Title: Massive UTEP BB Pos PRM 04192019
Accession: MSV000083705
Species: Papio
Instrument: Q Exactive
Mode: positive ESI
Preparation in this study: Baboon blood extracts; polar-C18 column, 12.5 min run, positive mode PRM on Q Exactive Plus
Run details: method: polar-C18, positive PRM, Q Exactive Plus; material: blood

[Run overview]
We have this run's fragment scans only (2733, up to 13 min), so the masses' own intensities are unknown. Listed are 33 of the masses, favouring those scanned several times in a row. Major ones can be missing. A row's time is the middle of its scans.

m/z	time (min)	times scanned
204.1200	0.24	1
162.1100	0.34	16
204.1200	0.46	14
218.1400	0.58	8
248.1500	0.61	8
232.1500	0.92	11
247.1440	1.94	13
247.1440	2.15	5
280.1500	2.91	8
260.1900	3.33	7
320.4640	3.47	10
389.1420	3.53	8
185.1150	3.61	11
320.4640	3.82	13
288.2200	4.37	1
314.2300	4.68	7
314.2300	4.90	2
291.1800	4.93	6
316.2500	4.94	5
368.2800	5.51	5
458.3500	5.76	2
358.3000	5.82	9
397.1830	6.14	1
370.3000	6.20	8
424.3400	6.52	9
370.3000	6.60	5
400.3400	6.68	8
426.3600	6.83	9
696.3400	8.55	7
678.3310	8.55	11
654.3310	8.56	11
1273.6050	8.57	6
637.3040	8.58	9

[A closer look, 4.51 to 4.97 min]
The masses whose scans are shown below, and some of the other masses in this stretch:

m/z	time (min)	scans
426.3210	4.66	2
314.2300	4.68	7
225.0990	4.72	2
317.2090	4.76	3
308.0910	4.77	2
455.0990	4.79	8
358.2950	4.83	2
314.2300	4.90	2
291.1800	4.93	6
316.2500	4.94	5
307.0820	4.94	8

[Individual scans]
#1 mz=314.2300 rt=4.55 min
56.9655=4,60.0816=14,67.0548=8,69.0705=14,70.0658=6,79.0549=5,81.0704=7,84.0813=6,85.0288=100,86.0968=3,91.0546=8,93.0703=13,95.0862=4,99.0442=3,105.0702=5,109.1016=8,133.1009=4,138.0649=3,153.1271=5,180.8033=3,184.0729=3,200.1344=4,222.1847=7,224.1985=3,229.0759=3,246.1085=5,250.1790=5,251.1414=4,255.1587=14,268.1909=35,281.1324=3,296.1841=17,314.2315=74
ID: Best ion formula, uncertain: C17H32NO4+. Confidence 0.76.
Peak assignments:
60.0816 C3H10N+
67.0548 C5H7+
69.0705 C5H9+
70.0658 C4H8N+
79.0549 C6H7+
81.0704 C6H9+
84.0813 C5H10N+
85.0288 C4H5O2+
91.0546 C7H7+
93.0703 C7H9+
105.0702 C8H9+
109.1016 C8H13+
153.1271 C10H17O+
222.1847 C14H24NO+ loss of C3H8O3
250.1790 C15H24NO2+
255.1587 C14H23O4+ loss of C3H9N
268.1909 C15H26NO3+ loss of C2H6O
314.2315 precursor

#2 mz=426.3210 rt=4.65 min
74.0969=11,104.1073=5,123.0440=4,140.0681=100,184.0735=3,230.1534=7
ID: Best ion formula, uncertain: C24H44NO5+. This scan alone may not settle the call. Some main peaks are unassigned, so the spectrum may be mixed.

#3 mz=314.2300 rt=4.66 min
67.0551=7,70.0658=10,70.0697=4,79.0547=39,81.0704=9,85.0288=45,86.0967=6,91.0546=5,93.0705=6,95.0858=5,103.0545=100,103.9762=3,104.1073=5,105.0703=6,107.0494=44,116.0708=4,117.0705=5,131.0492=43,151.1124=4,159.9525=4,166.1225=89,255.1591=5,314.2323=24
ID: Best ion formula, uncertain: C17H32NO4+. This scan alone may not settle the call. Confidence 0.72.
Peak assignments:
67.0551 C5H7+
70.0658 C4H8N+
79.0547 C6H7+
81.0704 C6H9+
85.0288 C4H5O2+
86.0967 C5H12N+
91.0546 C7H7+
93.0705 C7H9+
95.0858 C7H11+
103.0545 C8H7+
104.1073 C5H14NO+
105.0703 C8H9+
107.0494 C7H7O+
116.0708 C5H10NO2+
117.0705 C9H9+
131.0492 C9H7O+
166.1225 C10H16NO+
255.1591 C14H23O4+ loss of C3H9N
314.2323 precursor

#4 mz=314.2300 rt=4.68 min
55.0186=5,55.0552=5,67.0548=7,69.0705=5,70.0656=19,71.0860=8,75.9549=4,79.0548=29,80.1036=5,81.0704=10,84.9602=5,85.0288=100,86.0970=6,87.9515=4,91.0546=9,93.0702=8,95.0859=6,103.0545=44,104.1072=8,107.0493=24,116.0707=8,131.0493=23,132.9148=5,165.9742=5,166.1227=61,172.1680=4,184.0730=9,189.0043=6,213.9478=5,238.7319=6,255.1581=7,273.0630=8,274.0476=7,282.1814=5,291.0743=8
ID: Best ion formula, uncertain: C17H32NO4+. This scan alone may not settle the call. Confidence 0.76.
Peak assignments:
55.0186 C3H3O+
55.0552 C4H7+
67.0548 C5H7+
69.0705 C5H9+
70.0656 C4H8N+
71.0860 C5H11+
79.0548 C6H7+
81.0704 C6H9+
85.0288 C4H5O2+
86.0970 C5H12N+
91.0546 C7H7+
93.0702 C7H9+
95.0859 C7H11+
103.0545 C8H7+
104.1072 C5H14NO+
107.0493 C7H7O+
116.0707 C5H10NO2+
131.0493 C9H7O+
166.1227 C10H16NO+
255.1581 C14H23O4+ loss of C3H9N

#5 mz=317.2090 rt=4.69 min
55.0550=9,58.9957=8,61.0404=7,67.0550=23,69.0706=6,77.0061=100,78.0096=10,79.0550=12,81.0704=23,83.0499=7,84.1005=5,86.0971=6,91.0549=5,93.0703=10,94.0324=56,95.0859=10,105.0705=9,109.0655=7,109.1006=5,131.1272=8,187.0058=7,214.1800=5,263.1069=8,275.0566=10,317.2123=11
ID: Composition C20H29O3+; not identified further. This scan alone may not settle the call. Some main peaks are unassigned, so the spectrum may be mixed.

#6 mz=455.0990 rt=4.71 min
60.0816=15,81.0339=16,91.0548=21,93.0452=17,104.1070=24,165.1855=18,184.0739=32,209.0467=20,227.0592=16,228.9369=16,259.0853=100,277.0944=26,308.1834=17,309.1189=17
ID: By mass alone: 104.1070 C5H14NO+, 91.0548 C7H7+, 60.0816 C3H10N+. Commonly read as 104.1070 (choline), 91.0548 (benzyl or tropylium), though other structures fit.

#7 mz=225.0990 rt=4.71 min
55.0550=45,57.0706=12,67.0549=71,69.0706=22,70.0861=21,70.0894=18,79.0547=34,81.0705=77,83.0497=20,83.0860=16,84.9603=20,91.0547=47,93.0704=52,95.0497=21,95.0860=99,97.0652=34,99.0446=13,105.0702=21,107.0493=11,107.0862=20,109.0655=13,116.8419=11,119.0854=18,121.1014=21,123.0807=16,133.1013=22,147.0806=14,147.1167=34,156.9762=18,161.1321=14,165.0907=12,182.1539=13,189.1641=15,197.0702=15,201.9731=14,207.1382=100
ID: By mass alone: 121.1014 C9H13+, 107.0862 C8H11+, 105.0702 C8H9+, 95.0860 C7H11+, 93.0704 C7H9+, 91.0547 C7H7+, 83.0860 C6H11+, 81.0705 C6H9+, 79.0547 C6H7+, 69.0706 C5H9+, 67.0549 C5H7+, 57.0706 C4H9+, 55.0550 C4H7+. Commonly read as 91.0547 (benzyl or tropylium), though other structures fit.

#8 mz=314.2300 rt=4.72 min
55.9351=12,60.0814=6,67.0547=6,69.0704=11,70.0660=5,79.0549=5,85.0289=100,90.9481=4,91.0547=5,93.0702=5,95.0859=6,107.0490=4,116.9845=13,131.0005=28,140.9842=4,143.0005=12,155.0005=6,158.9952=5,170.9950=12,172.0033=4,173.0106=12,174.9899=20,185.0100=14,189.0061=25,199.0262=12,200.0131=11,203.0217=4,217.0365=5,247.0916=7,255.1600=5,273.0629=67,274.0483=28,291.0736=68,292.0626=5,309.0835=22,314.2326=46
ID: Best ion formula, uncertain: C17H32NO4+. Some main peaks are unassigned, so the spectrum may be mixed.

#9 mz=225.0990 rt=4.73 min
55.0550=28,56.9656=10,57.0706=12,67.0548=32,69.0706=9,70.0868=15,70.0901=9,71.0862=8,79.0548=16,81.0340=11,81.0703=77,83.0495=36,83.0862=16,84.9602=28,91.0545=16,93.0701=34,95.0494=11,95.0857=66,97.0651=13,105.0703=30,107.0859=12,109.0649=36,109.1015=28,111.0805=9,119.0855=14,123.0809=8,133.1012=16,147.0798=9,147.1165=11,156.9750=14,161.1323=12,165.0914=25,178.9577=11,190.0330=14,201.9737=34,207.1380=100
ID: By mass alone: 109.1015 C8H13+, 107.0859 C8H11+, 105.0703 C8H9+, 95.0857 C7H11+, 93.0701 C7H9+, 91.0545 C7H7+, 83.0862 C6H11+, 81.0703 C6H9+, 79.0548 C6H7+, 71.0862 C5H11+, 69.0706 C5H9+, 67.0548 C5H7+, 57.0706 C4H9+, 55.0550 C4H7+. Commonly read as 91.0545 (benzyl or tropylium), though other structures fit.

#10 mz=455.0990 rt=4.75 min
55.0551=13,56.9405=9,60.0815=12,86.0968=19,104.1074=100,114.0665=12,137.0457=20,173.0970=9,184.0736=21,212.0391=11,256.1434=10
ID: By mass alone: 104.1074 C5H14NO+, 86.0968 C5H12N+, 60.0815 C3H10N+, 55.0551 C4H7+. Commonly read as 104.1074 (choline), though other structures fit.

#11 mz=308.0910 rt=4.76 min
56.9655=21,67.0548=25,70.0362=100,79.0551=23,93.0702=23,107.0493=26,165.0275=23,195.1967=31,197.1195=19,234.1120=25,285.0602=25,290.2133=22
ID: By mass alone: 93.0702 C7H9+, 79.0551 C6H7+, 67.0548 C5H7+.

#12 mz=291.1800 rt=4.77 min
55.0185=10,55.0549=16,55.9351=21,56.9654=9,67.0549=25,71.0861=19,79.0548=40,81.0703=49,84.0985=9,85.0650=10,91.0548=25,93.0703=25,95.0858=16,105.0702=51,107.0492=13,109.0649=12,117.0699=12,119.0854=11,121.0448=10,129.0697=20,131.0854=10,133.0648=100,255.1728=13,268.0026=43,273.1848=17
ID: Likely formula C14H26O6 ([M+H]+, ion C14H27O6+). This scan alone may not settle the call. Confidence 0.91.
Ranked candidates for C14H26O6 [M+H]+:
42% 6-[2-(2-butoxyethoxy)ethoxy]-6-oxohexanoic acid, CCCCOCCOCCOC(=O)CCCCC(=O)O
58% other
Peak assignments:
55.0185 C3H3O+
55.0549 C4H7+
67.0549 C5H7+
71.0861 C5H11+
79.0548 C6H7+
81.0703 C6H9+
85.0650 C5H9O+
91.0548 C7H7+
93.0703 C7H9+
95.0858 C7H11+
105.0702 C8H9+
107.0492 C7H7O+
109.0649 C7H9O+
117.0699 C9H9+
119.0854 C9H11+
129.0697 C10H9+
131.0854 C10H11+
133.0648 C9H9O+

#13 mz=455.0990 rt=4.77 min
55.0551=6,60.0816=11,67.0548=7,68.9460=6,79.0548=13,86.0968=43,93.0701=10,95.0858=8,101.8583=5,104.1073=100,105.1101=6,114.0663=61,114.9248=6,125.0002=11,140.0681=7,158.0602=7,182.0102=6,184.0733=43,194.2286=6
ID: By mass alone: 104.1073 C5H14NO+, 95.0858 C7H11+, 93.0701 C7H9+, 86.0968 C5H12N+, 79.0548 C6H7+, 67.0548 C5H7+, 60.0816 C3H10N+, 55.0551 C4H7+. Commonly read as 104.1073 (choline), though other structures fit. Candidate ion formulas, none certain: C17H20N4O9P+ 0.10.

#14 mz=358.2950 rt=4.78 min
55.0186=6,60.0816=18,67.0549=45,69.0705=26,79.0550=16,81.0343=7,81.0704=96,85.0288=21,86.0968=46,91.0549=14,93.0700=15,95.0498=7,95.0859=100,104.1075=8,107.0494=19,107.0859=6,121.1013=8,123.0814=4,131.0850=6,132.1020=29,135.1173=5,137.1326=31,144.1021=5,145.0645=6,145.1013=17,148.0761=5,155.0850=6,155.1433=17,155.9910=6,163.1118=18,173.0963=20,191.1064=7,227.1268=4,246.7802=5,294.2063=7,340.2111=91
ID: Composition C20H40NO4+; not identified further. This scan alone may not settle the call. Confidence 0.92.
Peak assignments:
55.0186 C3H3O+
60.0816 C3H10N+
67.0549 C5H7+
69.0705 C5H9+
79.0550 C6H7+
81.0343 C5H5O+
81.0704 C6H9+
85.0288 C4H5O2+
86.0968 C5H12N+
91.0549 C7H7+
93.0700 C7H9+
95.0498 C6H7O+
95.0859 C7H11+
104.1075 C5H14NO+
107.0494 C7H7O+
107.0859 C8H11+
121.1013 C9H13+
123.0814 C8H11O+
131.0850 C10H11+
132.1020 C6H14NO2+
135.1173 C10H15+
137.1326 C10H17+
144.1021 C7H14NO2+
145.0645 C10H9O+
145.1013 C11H13+
148.0761 C9H10NO+
155.0850 C12H11+
155.1433 C10H19O+
163.1118 C11H15O+
173.0963 C12H13O+
191.1064 C12H15O2+

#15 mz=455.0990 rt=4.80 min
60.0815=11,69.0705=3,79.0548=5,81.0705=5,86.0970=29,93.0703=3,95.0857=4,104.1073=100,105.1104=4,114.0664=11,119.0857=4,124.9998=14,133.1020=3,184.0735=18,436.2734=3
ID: By mass alone: 104.1073 C5H14NO+, 86.0970 C5H12N+, 60.0815 C3H10N+. Commonly read as 104.1073 (choline), though other structures fit.

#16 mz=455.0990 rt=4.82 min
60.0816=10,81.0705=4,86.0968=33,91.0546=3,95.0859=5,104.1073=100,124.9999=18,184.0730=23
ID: By mass alone: 104.1073 C5H14NO+, 86.0968 C5H12N+, 60.0816 C3H10N+. Commonly read as 104.1073 (choline), though other structures fit.

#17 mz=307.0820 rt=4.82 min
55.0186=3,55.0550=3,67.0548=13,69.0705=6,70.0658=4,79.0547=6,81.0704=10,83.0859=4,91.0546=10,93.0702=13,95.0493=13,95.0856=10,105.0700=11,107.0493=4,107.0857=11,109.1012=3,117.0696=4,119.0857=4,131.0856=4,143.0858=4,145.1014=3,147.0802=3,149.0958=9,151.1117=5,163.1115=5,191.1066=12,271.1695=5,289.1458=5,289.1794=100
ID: Best ion formula, uncertain: C15H15O7+. The call may need more than this one scan.

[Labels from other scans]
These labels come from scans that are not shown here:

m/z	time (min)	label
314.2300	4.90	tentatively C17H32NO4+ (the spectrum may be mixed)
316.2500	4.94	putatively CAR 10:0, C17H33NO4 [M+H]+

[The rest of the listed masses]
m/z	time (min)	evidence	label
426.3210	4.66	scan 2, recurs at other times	tentatively C24H44NO5+ (the spectrum may be mixed) (perhaps background, or a peak's tail)
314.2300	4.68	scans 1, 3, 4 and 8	tentatively C17H32NO4+
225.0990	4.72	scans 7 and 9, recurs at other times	unknown (perhaps background, or a peak's tail)
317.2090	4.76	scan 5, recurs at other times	probably C20H29O3+ (the spectrum may be mixed) (perhaps background, or a peak's tail)
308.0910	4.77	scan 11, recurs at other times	unknown (perhaps background, or a peak's tail)
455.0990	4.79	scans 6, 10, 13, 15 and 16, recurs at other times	unknown (perhaps background, or a peak's tail)
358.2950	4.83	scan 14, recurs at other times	probably C20H40NO4+ (perhaps background, or a peak's tail)
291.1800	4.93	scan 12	probably C14H26O6 [M+H]+
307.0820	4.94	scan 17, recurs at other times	tentatively C15H15O7+ (perhaps background, or a peak's tail)